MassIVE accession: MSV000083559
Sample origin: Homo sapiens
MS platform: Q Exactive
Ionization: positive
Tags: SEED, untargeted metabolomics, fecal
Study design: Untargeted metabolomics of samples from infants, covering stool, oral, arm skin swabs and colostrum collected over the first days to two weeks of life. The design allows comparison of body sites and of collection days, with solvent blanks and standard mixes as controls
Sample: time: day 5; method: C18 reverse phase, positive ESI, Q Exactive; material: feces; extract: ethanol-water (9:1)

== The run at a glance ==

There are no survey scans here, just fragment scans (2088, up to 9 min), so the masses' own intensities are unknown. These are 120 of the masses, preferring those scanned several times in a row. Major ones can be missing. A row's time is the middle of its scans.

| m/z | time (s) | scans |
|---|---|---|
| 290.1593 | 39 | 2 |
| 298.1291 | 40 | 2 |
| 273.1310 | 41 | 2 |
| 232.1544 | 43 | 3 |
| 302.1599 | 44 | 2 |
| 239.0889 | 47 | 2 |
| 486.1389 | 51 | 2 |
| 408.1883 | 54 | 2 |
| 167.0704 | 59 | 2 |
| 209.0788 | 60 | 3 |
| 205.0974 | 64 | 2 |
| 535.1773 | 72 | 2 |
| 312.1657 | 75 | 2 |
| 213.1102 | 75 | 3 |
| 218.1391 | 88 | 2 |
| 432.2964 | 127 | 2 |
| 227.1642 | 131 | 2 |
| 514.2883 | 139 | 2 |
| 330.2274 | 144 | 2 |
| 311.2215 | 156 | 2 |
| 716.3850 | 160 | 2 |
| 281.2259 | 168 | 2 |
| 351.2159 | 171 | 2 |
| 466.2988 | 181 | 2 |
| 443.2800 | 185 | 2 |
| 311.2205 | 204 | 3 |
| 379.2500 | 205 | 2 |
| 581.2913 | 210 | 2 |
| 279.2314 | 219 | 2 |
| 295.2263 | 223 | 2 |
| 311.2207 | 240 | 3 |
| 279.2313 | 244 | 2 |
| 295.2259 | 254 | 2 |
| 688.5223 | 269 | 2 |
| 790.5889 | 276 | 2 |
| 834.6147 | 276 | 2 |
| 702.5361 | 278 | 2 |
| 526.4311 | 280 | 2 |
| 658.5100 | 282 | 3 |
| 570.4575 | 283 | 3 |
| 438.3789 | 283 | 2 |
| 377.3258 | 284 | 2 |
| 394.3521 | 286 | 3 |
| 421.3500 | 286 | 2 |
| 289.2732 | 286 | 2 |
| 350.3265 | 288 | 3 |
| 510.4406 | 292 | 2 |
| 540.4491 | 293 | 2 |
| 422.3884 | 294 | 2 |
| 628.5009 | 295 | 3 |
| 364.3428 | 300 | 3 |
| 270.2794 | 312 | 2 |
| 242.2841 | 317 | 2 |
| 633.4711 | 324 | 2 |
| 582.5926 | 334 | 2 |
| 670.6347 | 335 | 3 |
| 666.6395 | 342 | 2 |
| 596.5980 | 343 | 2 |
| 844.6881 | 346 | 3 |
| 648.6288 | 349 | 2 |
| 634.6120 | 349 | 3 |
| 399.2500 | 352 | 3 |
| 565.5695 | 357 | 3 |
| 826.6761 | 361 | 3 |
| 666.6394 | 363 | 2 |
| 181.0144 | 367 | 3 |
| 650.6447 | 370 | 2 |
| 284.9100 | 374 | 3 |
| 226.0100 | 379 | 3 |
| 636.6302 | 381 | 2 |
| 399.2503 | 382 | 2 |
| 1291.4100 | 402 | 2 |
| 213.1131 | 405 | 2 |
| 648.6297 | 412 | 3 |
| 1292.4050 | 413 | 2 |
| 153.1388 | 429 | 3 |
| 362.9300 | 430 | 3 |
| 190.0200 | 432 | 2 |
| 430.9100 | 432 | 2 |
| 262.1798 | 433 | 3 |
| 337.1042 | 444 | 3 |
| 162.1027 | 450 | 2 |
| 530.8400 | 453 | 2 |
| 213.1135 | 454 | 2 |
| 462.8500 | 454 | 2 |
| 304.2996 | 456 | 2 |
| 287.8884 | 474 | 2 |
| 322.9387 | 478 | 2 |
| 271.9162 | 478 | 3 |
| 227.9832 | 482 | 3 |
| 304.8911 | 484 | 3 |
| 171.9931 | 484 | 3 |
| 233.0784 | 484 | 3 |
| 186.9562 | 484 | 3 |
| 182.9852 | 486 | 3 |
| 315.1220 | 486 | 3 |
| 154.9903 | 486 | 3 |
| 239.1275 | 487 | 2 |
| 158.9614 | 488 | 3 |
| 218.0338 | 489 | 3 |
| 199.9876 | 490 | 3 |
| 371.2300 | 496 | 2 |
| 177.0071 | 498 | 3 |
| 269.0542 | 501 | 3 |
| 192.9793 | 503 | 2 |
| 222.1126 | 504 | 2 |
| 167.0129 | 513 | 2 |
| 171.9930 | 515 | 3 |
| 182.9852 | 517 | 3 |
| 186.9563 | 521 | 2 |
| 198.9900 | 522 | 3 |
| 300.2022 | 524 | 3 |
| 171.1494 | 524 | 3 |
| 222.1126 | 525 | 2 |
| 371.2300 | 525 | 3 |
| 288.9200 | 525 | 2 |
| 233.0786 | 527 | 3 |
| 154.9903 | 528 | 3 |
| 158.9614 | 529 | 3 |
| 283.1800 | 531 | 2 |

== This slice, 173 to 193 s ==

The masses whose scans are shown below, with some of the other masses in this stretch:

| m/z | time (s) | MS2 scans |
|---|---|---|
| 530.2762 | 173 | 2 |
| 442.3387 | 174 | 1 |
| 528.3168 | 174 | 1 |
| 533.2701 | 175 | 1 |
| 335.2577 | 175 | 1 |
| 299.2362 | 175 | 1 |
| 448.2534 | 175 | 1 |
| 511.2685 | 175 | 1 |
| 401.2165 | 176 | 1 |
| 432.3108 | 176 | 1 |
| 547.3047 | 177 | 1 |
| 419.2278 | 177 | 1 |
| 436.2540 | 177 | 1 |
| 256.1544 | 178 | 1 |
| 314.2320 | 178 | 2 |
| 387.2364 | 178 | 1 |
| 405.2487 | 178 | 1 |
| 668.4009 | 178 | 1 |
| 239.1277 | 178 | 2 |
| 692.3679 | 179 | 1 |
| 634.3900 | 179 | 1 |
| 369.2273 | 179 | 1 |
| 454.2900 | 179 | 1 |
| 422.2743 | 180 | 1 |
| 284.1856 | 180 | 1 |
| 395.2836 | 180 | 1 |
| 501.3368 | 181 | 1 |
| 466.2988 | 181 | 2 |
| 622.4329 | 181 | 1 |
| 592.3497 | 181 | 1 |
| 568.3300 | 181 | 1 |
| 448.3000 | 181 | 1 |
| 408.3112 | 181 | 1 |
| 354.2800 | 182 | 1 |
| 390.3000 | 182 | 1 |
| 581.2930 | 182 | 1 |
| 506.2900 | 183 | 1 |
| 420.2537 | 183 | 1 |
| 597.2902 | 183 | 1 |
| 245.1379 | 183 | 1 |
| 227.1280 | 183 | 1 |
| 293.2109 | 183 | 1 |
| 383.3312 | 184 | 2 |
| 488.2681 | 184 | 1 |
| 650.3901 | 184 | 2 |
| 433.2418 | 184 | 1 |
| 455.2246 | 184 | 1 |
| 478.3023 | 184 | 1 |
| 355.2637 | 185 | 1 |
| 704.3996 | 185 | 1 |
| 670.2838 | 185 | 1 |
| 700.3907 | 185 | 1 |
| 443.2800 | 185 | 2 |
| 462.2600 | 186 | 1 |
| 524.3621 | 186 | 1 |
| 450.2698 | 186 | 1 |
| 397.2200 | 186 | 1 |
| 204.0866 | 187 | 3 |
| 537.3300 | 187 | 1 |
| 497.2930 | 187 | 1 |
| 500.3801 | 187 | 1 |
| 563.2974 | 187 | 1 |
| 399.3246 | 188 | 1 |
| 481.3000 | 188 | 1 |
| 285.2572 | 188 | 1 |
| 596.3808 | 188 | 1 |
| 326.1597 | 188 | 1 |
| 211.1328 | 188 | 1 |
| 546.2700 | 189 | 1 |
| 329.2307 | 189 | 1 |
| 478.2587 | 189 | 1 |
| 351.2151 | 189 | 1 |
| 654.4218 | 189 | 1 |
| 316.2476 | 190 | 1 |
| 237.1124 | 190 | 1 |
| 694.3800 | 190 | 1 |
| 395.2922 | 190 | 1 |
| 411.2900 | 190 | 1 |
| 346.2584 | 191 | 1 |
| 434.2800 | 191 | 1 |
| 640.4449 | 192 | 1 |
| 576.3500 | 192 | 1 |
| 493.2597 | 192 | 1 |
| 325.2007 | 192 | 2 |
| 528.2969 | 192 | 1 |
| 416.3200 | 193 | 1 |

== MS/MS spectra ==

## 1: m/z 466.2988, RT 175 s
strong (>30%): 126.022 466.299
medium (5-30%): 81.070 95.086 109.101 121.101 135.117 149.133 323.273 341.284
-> Putatively Taurolithocholic acid (C26H45NO5S, [M+H-H2O]+): CC(CCC(=O)NCCS(=O)(=O)O)C1CCC2C3CCC4CC(O)CCC4(C)C3CCC12C Ambiguous: (((7b)-7-hydroxy-24-oxocholan-24-yl)amino)ethanesulfonic acid (CC(CCC(=O)NCCS(=O)(=O)O)C1CCC2C3C(O)CC4CCCCC4(C)C3CCC12C) fits too.
Peaks:
466.299: precursor
341.284: C24H37O+
323.273: C24H35+
149.133: C11H17+
135.117: C10H15+
126.022: C2H8NO3S+
121.101: C9H13+
109.101: C8H13+
95.086: C7H11+
81.070: C6H9+

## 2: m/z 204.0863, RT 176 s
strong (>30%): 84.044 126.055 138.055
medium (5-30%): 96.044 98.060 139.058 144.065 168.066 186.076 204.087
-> The ion is C8H14NO5+. Estimated probability 1.00.
Peaks:
204.087: precursor
186.076: C8H12NO4+
168.066: C8H10NO3+
144.065: C6H10NO3+
138.055: C7H8NO2+
126.055: C6H8NO2+
98.060: C5H8NO+
96.044: C5H6NO+
84.044: C4H6NO+

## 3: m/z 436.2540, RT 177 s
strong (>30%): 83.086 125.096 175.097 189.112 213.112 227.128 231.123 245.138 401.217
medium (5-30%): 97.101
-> Ion formula probably C20H38NO9+.
Peaks:
401.217: C20H33O8+
245.138: C12H21O5+
231.123: C11H19O5+
227.128: C12H19O4+
213.112: C11H17O4+
189.112: C9H17O4+
175.097: C8H15O4+
125.096: C8H13O+
97.101: C7H13+
83.086: C6H11+

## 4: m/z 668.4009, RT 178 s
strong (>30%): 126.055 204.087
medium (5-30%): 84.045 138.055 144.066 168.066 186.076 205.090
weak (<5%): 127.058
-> Ion formula probably C35H58NO11+. Estimated probability 0.64.
Peaks:
204.087: C8H14NO5+
186.076: C8H12NO4+
168.066: C8H10NO3+
144.066: C6H10NO3+
138.055: C7H8NO2+
126.055: C6H8NO2+
84.045: C4H6NO+

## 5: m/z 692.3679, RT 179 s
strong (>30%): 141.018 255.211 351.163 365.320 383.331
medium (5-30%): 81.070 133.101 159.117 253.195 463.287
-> Low-mass fragments fit 159.117 C12H15+, 133.101 C10H13+, 81.070 C6H9+.

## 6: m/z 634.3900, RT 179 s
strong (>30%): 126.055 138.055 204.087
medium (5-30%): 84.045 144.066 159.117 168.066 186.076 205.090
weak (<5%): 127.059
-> Ion formula probably C35H56NO9+. Estimated probability 0.54.
Peaks:
204.087: C8H14NO5+
186.076: C8H12NO4+
168.066: C8H10NO3+
159.117: C12H15+
144.066: C6H10NO3+
138.055: C7H8NO2+
126.055: C6H8NO2+
84.045: C4H6NO+
Candidates for C35H55NO9 [M+H]+, with the chance of each:
CC(=O)NC1C(OC2CCC3(C)C(CCC4C3CC(=O)C3(C)C4CC4OC5(CCC(C)CO5)C(C)C43)C2)OC(CO)C(O)C1O 0.12
CC(=O)NC1C(OC2CCC3(C)C(=CCC4C3CCC3(C)C4CC4OC5(CCC(C)CO5)C(C)C43O)C2)OC(CO)C(O)C1O (in silico) 0.06
other 0.82

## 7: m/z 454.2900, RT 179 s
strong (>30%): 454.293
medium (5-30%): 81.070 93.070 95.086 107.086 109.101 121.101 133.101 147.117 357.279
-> Ion formula probably C26H41NNaO4+. Another ion of the same compound would help confirm this. Estimated probability 0.85.
Peaks:
454.293: precursor
147.117: C11H15+
133.101: C10H13+
121.101: C9H13+
109.101: C8H13+
107.086: C8H11+
95.086: C7H11+
93.070: C7H9+
81.070: C6H9+

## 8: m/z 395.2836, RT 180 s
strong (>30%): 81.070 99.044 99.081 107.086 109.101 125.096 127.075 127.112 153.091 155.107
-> Tentative formulas, best first: C20H43O5S+, score 0.09. Low-mass fragments fit 109.101 C8H13+, 107.086 C8H11+, 81.070 C6H9+.

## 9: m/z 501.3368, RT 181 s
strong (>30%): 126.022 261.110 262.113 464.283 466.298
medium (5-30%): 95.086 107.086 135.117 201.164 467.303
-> Comes out with scan 1, and together they fit one molecule, C26H45NO5S, as [M+H-H2O]+ there and [M+NH4]+ here. [M+NH4]+ of C26H45NO5S; probably Taurolithocholic acid, CC(CCC(=O)NCCS(=O)(=O)O)C1CCC2C3CCC4CC(O)CCC4(C)C3CCC12C or a near isomer. Estimated probability 0.89. Likely class: Steroids and steroid derivatives.
Peaks:
466.298: C26H44NO4S+
262.113: C11H20NO4S+
201.164: C15H21+
135.117: C10H15+
126.022: C2H8NO3S+
107.086: C8H11+
95.086: C7H11+
Candidates for C26H45NO5S [M+NH4]+, with the chance of each:
Taurolithocholic acid, CC(CCC(=O)NCCS(=O)(=O)O)C1CCC2C3CCC4CC(O)CCC4(C)C3CCC12C 0.40
CC(CCC(=O)NCCS(=O)(=O)O)C1CCC2C3CCC4CC(O)CCC4(C)C3CC(C)C12 0.03
other 0.57

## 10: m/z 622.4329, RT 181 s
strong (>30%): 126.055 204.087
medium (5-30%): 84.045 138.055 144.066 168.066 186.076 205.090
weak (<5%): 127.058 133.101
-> The ion is C35H60NO8+. Estimated probability 0.96. Likely class: Steroids and steroid derivatives.
Peaks:
204.087: C8H14NO5+
186.076: C8H12NO4+
168.066: C8H10NO3+
144.066: C6H10NO3+
138.055: C7H8NO2+
126.055: C6H8NO2+
84.045: C4H6NO+

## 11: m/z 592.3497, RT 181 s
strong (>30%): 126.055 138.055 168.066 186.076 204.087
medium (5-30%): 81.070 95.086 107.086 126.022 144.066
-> C32H50NO9+; most likely C32H49NO9 as [M+H]+. No structure assigned. Estimated probability 0.81.
Peaks:
204.087: C8H14NO5+
186.076: C8H12NO4+
168.066: C8H10NO3+
144.066: C6H10NO3+
138.055: C7H8NO2+
126.055: C6H8NO2+
107.086: C8H11+
95.086: C7H11+
81.070: C6H9+

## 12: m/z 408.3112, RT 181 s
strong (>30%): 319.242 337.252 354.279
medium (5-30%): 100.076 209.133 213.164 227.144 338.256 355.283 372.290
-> Level 3: related to the [M+H]+ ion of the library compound, CC(CCC(=O)OCCN)C1CCC2C3C(O)CC4CC(O)CCC4(C)C3CC(O)C12C, with -C2H4O (-44.0262 Da). Likely C24H41NO4, observed as [M+H]+. Treat the relationship as a lead only.
Peaks:
372.290: C24H38NO2+
354.279: C24H36NO+
337.252: C24H33O+
319.242: C24H31+
213.164: C16H21+
209.133: C16H17+
100.076: C5H10NO+

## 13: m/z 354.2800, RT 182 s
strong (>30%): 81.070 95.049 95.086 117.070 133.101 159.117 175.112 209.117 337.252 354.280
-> Ion formula probably C24H36NO+. Another ion of the same compound would help confirm this. Estimated probability 0.81.
Peaks:
354.280: precursor
337.252: C24H33O+
175.112: C12H15O+
159.117: C12H15+
133.101: C10H13+
117.070: C9H9+
95.086: C7H11+
95.049: C6H7O+
81.070: C6H9+

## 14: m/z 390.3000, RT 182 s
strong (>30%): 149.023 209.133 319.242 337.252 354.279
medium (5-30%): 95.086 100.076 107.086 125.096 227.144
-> Appears at about the same time as scan 12, and the two masses fit one molecule, C24H41NO4, as [M+H]+ there and [M+H-H2O]+ here. The ion is then C24H40NO3+.
Peaks:
354.279: C24H36NO+
337.252: C24H33O+
319.242: C24H31+
209.133: C16H17+
149.023: C8H5O3+
125.096: C8H13O+
107.086: C8H11+
100.076: C5H10NO+
95.086: C7H11+

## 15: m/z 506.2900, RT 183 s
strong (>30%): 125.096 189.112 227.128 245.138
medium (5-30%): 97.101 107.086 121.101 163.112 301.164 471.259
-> The ion is C26H45NNaO5S+. Estimated probability 0.93. Likely class: Steroids and steroid derivatives. Another ion of the same compound would help confirm this.
Peaks:
245.138: C12H21O5+
227.128: C12H19O4+
189.112: C9H17O4+
163.112: C11H15O+
125.096: C8H13O+
121.101: C9H13+
107.086: C8H11+
97.101: C7H13+

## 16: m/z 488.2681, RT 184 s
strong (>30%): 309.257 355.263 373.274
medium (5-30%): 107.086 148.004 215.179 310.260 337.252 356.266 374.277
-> C24H42NO7S+; most likely C24H38O7S as [M+NH4]+. No structure assigned.

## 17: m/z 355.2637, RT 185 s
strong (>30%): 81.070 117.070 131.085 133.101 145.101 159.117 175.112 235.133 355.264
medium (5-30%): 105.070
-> Ion formula probably C24H35O2+. Estimated probability 0.69.
Peaks:
355.264: precursor
175.112: C12H15O+
159.117: C12H15+
145.101: C11H13+
133.101: C10H13+
131.085: C10H11+
117.070: C9H9+
105.070: C8H9+
81.070: C6H9+

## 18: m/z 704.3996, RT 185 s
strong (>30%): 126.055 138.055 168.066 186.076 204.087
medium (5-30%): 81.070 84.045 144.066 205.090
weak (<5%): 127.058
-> Tentative formulas, best first: C38H58NO11+, score 0.20. Low-mass fragments fit 144.066 C6H10NO3+, 84.045 C4H6NO+, 81.070 C6H9+.

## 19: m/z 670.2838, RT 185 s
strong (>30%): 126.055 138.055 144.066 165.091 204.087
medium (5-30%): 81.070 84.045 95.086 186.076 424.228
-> Low-mass fragments fit 144.066 C6H10NO3+, 95.086 C7H11+, 84.045 C4H6NO+, 81.070 C6H9+.

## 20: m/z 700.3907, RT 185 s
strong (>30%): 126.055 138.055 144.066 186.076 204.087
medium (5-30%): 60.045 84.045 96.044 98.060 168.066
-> Ion formula probably C35H58NO13+. Estimated probability 0.66.
Peaks:
204.087: C8H14NO5+
186.076: C8H12NO4+
168.066: C8H10NO3+
144.066: C6H10NO3+
138.055: C7H8NO2+
126.055: C6H8NO2+
98.060: C5H8NO+
96.044: C5H6NO+
84.045: C4H6NO+
60.045: C2H6NO+

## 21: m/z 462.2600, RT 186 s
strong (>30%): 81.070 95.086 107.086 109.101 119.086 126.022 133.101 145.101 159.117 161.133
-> Tentative formulas, best first: C20H42NNaO7P+, score 0.21; C24H36N3O6+, score 0.09. Low-mass fragments fit 161.133 C12H17+, 159.117 C12H15+, 145.101 C11H13+, 133.101 C10H13+, 119.086 C9H11+, 109.101 C8H13+, 107.086 C8H11+, 95.086 C7H11+, 81.070 C6H9+.

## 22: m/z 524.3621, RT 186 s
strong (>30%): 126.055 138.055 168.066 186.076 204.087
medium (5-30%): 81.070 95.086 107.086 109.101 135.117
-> The ion is C29H50NO7+. Estimated probability 0.98.
Peaks:
204.087: C8H14NO5+
186.076: C8H12NO4+
168.066: C8H10NO3+
138.055: C7H8NO2+
135.117: C10H15+
126.055: C6H8NO2+
109.101: C8H13+
107.086: C8H11+
95.086: C7H11+
81.070: C6H9+

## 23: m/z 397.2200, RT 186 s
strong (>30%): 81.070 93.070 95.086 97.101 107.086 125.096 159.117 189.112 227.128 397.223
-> Tentative formulas, best first: C21H33O7+, score 0.22. Low-mass fragments fit 159.117 C12H15+, 107.086 C8H11+, 97.101 C7H13+, 95.086 C7H11+, 93.070 C7H9+, 81.070 C6H9+.

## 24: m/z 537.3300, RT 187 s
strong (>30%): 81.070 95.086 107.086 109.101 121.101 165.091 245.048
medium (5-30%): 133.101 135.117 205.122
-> Low-mass fragments fit 135.117 C10H15+, 133.101 C10H13+, 121.101 C9H13+, 109.101 C8H13+, 107.086 C8H11+, 95.086 C7H11+, 81.070 C6H9+.

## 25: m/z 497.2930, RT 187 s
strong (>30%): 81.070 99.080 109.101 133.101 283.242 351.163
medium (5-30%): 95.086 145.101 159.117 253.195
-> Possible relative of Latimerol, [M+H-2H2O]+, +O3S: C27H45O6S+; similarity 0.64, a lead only. Tentative formulas, best first: C23H45O11+, score 0.52; C27H45O6S+, score 0.21. The first would be C23H44O11 as [M+H]+. Under C23H45O11+: fragment formulas: 351.163 C15H27O9+, 283.242 C21H31+, 253.195 C19H25+, 159.117 C12H15+, 145.101 C11H13+, 133.101 C10H13+, 109.101 C8H13+, 99.080 C6H11O+, 95.086 C7H11+, 81.070 C6H9+.

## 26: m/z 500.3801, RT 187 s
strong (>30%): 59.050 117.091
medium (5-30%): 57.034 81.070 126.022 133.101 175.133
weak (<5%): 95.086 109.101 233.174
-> [M+NH4]+ of C24H50O9; best candidate, uncertain: PPG (8), CC(O)COC(C)COC(C)COC(C)COC(C)COC(C)COC(C)COC(C)CO. Estimated probability 0.69.
Peaks:
233.174: C12H25O4+
175.133: C9H19O3+
133.101: C10H13+
117.091: C6H13O2+
109.101: C8H13+
95.086: C7H11+
81.070: C6H9+
59.050: C3H7O+
57.034: C3H5O+
Candidates for C24H50O9 [M+NH4]+, with the chance of each:
PPG (8), CC(O)COC(C)COC(C)COC(C)COC(C)COC(C)COC(C)COC(C)CO 0.69
CC(O)COC(C)COC(C)COC(C)COCC(C)OCC(C)OCC(C)OCC(C)O 0.06
other 0.25

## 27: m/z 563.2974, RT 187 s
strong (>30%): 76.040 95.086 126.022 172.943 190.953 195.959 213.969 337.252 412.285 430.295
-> Low-mass fragments fit 95.086 C7H11+, 76.040 C2H6NO2+.

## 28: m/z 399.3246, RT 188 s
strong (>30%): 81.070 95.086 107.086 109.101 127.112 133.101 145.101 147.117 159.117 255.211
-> Ion formula probably C27H43O2+. Estimated probability 0.80.
Peaks:
255.211: C19H27+
159.117: C12H15+
147.117: C11H15+
145.101: C11H13+
133.101: C10H13+
127.112: C8H15O+
109.101: C8H13+
107.086: C8H11+
95.086: C7H11+
81.070: C6H9+

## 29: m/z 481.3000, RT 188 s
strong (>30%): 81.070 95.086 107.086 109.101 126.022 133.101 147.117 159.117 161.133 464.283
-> Low-mass fragments fit 161.133 C12H17+, 159.117 C12H15+, 147.117 C11H15+, 133.101 C10H13+, 109.101 C8H13+, 107.086 C8H11+, 95.086 C7H11+, 81.070 C6H9+.

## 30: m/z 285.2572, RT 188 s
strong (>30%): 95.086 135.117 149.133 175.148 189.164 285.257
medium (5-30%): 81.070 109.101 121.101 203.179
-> The ion is C21H33+. Estimated probability 1.00. Likely class: Steroids and steroid derivatives.
Peaks:
285.257: precursor
203.179: C15H23+
189.164: C14H21+
175.148: C13H19+
149.133: C11H17+
135.117: C10H15+
121.101: C9H13+
109.101: C8H13+
95.086: C7H11+
81.070: C6H9+
Candidates, with the chance of each:
pregnanediol, CC(O)C1CCC2C3CCC4CC(O)CCC4(C)C3CCC12C as [M+H-2H2O]+ 0.45
5alpha-pregnene-3beta-ol, C=CC1CCC2C3CCC4CC(O)CCC4(C)C3CCC12C as [M+H-H2O]+ 0.04
other 0.51

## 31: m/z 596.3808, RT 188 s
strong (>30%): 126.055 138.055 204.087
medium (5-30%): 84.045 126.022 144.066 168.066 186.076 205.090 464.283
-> [M+H]+ of C32H53NO9; a weak lead is CC(=O)NC1C(OC2CC3C4CCC(C(C)CCC(=O)O)C4(C)CCC3C3(C)CCC(O)CC23)OC(CO)C(O)C1O or something close to it. Estimated probability 0.52.
Peaks:
204.087: C8H14NO5+
186.076: C8H12NO4+
168.066: C8H10NO3+
144.066: C6H10NO3+
138.055: C7H8NO2+
126.055: C6H8NO2+
84.045: C4H6NO+
Candidates for C32H53NO9 [M+H]+, with the chance of each:
CC(=O)NC1C(OC2CC3C4CCC(C(C)CCC(=O)O)C4(C)CCC3C3(C)CCC(O)CC23)OC(CO)C(O)C1O 0.11
CC(=O)NC1C(OC2CCC3(C)C(C2)CC(O)C2C3CCC3(C)C(C(C)CCC(=O)O)CCC23)OC(CO)C(O)C1O 0.08
CC(=O)NC1C(OC2CC3CC(O)CCC3(C)C3CCC4(C)C(C(C)CCC(=O)O)CCC4C23)OC(CO)C(O)C1O 0.05
CC(=O)NC1C(OC2CCC3(C)C(CCC4C3CC(O)C3(C)C(C(C)CCC(=O)O)CCC43)C2)OC(CO)C(O)C1O 0.05
CC(=O)NC1C(OC2CCC3(C)C(C2)C(O)CC2C4CCC(C(C)CCC(=O)O)C4(C)CCC23)OC(CO)C(O)C1O 0.04
other 0.67

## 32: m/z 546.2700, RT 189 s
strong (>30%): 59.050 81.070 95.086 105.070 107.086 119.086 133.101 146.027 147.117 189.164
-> Ion formula probably C29H40NO9+. This spectrum alone may not be enough to confirm it. Estimated probability 0.54.
Peaks:
189.164: C14H21+
147.117: C11H15+
133.101: C10H13+
119.086: C9H11+
107.086: C8H11+
105.070: C8H9+
95.086: C7H11+
81.070: C6H9+
59.050: C3H7O+

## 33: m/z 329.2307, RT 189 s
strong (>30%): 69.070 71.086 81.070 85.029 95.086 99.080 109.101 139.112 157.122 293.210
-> C18H33O5+; most likely C18H32O5 as [M+H]+. No structure assigned. Estimated probability 0.83.
Peaks:
293.210: C18H29O3+
157.122: C9H17O2+
139.112: C9H15O+
109.101: C8H13+
99.080: C6H11O+
95.086: C7H11+
85.029: C4H5O2+
81.070: C6H9+
71.086: C5H11+
69.070: C5H9+

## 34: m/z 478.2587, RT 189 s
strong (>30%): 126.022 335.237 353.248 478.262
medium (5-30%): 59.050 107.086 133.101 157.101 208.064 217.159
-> C26H40NO5S+; most likely C26H39NO5S as [M+H]+. No structure assigned. Estimated probability 0.89.
Peaks:
478.262: precursor
353.248: C24H33O2+
335.237: C24H31O+
217.159: C15H21O+
208.064: C7H14NO4S+
157.101: C12H13+
133.101: C10H13+
126.022: C2H8NO3S+
107.086: C8H11+
59.050: C3H7O+
Candidates, with the chance of each:
CC(CCC(=O)NCCS(=O)(=O)O)C1CCC2C3C=CC4=CC(=O)CCC4(C)C3CCC12C as [M+H]+ (in silico) 0.17
CC(CCC(=O)NCCS(=O)(=O)O)C1CCC2C3C(O)CC4=CC(=O)CCC4(C)C3CCC12C as [M+H-H2O]+ 0.06
other 0.77

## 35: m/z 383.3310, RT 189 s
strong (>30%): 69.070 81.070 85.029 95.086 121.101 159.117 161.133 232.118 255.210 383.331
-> Ion formula probably C27H43O+. This scan alone may not settle the call. Estimated probability 0.83.
Peaks:
383.331: precursor
255.210: C19H27+
161.133: C12H17+
159.117: C12H15+
121.101: C9H13+
95.086: C7H11+
81.070: C6H9+
69.070: C5H9+
Candidates, with the chance of each:
7alpha,25-dihydroxycholesterol, CC(CCCC(C)(C)O)C1CCC2C3C(O)C=C4CC(O)CCC4(C)C3CCC12C as [M+H-2H2O]+ 0.05
alfacalcidol, C=C1C(=CC=C2CCCC3(C)C2CCC3C(C)CCCC(C)C)CC(O)CC1O as [M+H-H2O]+ 0.03
cholest-5-ene-3beta,7alpha,26-triol, CC(CO)CCCC(C)C1CCC2C3C(O)C=C4CC(O)CCC4(C)C3CCC12C as [M+H-2H2O]+ 0.03
other 0.89

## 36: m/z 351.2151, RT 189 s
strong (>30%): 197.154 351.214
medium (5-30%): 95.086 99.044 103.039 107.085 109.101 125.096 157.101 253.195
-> Appears at about the same time as scan 33, and the two masses fit one molecule, C18H32O5, as [M+H]+ there and [M+Na]+ here. From this scan alone: Low-mass fragments fit 157.101 C12H13+, 109.101 C8H13+, 107.085 C8H11+, 103.039 C4H7O3+, 95.086 C7H11+.

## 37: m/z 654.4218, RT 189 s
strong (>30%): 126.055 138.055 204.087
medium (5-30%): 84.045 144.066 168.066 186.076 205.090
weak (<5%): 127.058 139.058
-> The ion is C35H60NO10+. Estimated probability 0.94.
Peaks:
204.087: C8H14NO5+
186.076: C8H12NO4+
168.066: C8H10NO3+
144.066: C6H10NO3+
138.055: C7H8NO2+
126.055: C6H8NO2+
84.045: C4H6NO+

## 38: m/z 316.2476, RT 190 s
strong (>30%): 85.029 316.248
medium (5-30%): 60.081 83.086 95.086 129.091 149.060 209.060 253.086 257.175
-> [M+H]+ of CAR 10:0, C17H33NO4 (rule-based lipid annotation). Branching and the place of the chain on the backbone are not determined.
Peaks:
316.248: precursor
257.175: C14H25O4+
149.060: C9H9O2+
129.091: C7H13O2+
95.086: C7H11+
85.029: C4H5O2+
83.086: C6H11+
60.081: C3H10N+

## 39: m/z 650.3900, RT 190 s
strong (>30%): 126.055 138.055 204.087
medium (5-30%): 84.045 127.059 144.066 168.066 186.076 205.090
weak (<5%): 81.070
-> The ion is C35H56NO10+. Estimated probability 0.94.
Peaks:
204.087: C8H14NO5+
186.076: C8H12NO4+
168.066: C8H10NO3+
144.066: C6H10NO3+
138.055: C7H8NO2+
126.055: C6H8NO2+
84.045: C4H6NO+
81.070: C6H9+

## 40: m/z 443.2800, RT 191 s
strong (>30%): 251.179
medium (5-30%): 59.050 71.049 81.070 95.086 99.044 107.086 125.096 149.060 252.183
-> Ion formula probably C27H39O5+. This scan alone may not settle the call. Estimated probability 0.66.
Peaks:
251.179: C19H23+
149.060: C9H9O2+
125.096: C8H13O+
107.086: C8H11+
99.044: C5H7O2+
95.086: C7H11+
81.070: C6H9+
71.049: C4H7O+
59.050: C3H7O+

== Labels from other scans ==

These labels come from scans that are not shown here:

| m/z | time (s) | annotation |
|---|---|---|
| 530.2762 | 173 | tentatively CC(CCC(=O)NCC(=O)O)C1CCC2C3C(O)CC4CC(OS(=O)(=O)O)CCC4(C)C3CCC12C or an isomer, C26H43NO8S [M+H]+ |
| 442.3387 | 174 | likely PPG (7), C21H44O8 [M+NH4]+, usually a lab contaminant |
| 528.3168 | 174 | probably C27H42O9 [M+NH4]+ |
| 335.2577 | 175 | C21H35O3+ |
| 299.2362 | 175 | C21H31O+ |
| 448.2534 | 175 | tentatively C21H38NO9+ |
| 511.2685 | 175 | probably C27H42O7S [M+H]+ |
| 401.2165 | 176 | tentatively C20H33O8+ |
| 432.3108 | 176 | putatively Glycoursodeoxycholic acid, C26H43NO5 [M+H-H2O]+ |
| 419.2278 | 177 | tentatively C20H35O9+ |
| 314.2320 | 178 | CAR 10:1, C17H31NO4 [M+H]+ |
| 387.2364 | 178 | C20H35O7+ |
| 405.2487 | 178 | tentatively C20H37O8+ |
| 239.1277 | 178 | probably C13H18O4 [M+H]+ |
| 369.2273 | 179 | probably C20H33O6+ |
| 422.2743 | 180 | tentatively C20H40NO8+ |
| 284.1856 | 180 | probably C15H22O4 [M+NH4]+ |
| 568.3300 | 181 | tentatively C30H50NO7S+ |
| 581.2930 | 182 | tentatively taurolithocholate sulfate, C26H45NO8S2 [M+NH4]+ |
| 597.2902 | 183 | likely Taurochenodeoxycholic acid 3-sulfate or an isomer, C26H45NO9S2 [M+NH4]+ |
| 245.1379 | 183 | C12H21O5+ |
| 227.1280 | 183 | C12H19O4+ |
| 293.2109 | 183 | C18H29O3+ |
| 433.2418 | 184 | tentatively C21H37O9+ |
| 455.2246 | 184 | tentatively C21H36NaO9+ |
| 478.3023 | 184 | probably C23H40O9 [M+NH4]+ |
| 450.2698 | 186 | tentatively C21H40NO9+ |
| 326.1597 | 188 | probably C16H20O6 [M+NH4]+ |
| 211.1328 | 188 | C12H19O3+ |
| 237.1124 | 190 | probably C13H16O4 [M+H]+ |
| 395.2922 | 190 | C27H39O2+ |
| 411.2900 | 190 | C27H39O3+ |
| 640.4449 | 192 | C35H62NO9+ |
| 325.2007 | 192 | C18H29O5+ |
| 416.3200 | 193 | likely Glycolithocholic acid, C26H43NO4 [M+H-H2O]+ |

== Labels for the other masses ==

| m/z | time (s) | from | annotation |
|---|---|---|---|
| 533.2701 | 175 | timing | probably [M+Na]+ of the molecule that gives 528.3168 (C27H42O9) |
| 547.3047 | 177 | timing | probably [M+NH4]+ of the molecule that gives 530.2762 (C26H43NO8S) |
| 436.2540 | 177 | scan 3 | tentatively C20H38NO9+ |
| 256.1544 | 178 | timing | probably [M+NH4]+ of the molecule that gives 239.1277 (C13H18O4) |
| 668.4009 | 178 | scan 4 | tentatively C35H58NO11+ |
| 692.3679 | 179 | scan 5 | unknown |
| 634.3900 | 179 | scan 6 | tentatively C35H56NO9+ |
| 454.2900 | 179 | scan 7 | tentatively C26H41NNaO4+ |
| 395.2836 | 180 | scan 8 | unknown |
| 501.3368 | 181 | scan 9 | likely Taurolithocholic acid or an isomer, C26H45NO5S [M+NH4]+ |
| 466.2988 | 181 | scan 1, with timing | probably [M+H-H2O]+ of the molecule that gives 501.3368 (likely Taurolithocholic acid or an isomer) |
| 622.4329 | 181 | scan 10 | C35H60NO8+ |
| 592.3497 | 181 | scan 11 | probably C32H49NO9 [M+H]+ |
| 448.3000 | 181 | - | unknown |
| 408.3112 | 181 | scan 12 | probably C24H41NO4 [M+H]+ |
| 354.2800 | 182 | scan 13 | tentatively C24H36NO+ |
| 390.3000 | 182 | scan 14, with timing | probably [M+H-H2O]+ of the molecule that gives 408.3112 (C24H41NO4) |
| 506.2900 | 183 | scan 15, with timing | probably [M+Na]+ of the molecule that gives 501.3368 (likely Taurolithocholic acid or an isomer) |
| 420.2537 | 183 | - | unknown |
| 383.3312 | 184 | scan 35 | tentatively C27H43O+ |
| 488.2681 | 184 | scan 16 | probably C24H38O7S [M+NH4]+ |
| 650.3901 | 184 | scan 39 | C35H56NO10+ |
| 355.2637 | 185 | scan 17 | tentatively C24H35O2+ |
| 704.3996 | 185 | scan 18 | unknown |
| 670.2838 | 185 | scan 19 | unknown |
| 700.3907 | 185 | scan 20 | tentatively C35H58NO13+ |
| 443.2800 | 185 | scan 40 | tentatively C27H39O5+ |
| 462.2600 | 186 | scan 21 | unknown |
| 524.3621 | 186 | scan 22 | C29H50NO7+ |
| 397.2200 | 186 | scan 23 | unknown |
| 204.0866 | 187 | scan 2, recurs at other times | C8H14NO5+ (perhaps background, or a peak's tail) |
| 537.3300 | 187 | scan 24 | unknown |
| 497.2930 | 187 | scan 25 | unknown |
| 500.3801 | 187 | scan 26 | tentatively PPG (8), C24H50O9 [M+NH4]+, usually a lab contaminant |
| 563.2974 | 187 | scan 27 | unknown |
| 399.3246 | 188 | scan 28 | tentatively C27H43O2+ |
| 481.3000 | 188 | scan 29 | unknown |
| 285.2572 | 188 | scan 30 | C21H33+ |
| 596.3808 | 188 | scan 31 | tentatively CC(=O)NC1C(OC2CC3C4CCC(C(C)CCC(=O)O)C4(C)CCC3C3(C)CCC(O)CC23)OC(CO)C(O)C1O or an isomer, C32H53NO9 [M+H]+ |
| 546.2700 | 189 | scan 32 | tentatively C29H40NO9+ |
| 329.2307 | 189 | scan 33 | probably C18H32O5 [M+H]+ |
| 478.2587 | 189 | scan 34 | probably C26H39NO5S [M+H]+ |
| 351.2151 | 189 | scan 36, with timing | probably [M+Na]+ of the molecule that gives 329.2307 (C18H32O5) |
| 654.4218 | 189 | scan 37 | C35H60NO10+ |
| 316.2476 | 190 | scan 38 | CAR 10:0, C17H33NO4 [M+H]+ |
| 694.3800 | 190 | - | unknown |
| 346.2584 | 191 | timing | probably [M+NH4]+ of the molecule that gives 329.2307 (C18H32O5) |
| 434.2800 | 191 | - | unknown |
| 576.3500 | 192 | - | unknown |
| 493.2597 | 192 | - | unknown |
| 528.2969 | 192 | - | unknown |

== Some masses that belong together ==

- At 173 s, 2 masses probably come from one molecule, tentatively CC(CCC(=O)NCC(=O)O)C1CCC2C3C(O)CC4CC(OS(=O)(=O)O)CCC4(C)C3CCC12C or an isomer (C26H43NO8S): 530.2762 [M+H]+ and 547.3047 [M+NH4]+.
- At 174 s, 2 masses probably come from one molecule, C27H42O9: 528.3168 [M+NH4]+ and 533.2701 [M+Na]+.
- At 178 s, 2 masses probably come from one molecule, C13H18O4: 239.1277 [M+H]+ and 256.1544 [M+NH4]+.
- At 181 s, 3 masses probably come from one molecule, likely Taurolithocholic acid or an isomer (C26H45NO5S): 501.3368 [M+NH4]+, 506.2900 [M+Na]+ and 466.2988 [M+H-H2O]+.
- At 181 s, 2 masses probably come from one molecule, C24H41NO4: 408.3112 [M+H]+ and 390.3000 [M+H-H2O]+.
- At 189 s, 3 masses probably come from one molecule, C18H32O5: 329.2307 [M+H]+, 351.2151 [M+Na]+ and 346.2584 [M+NH4]+.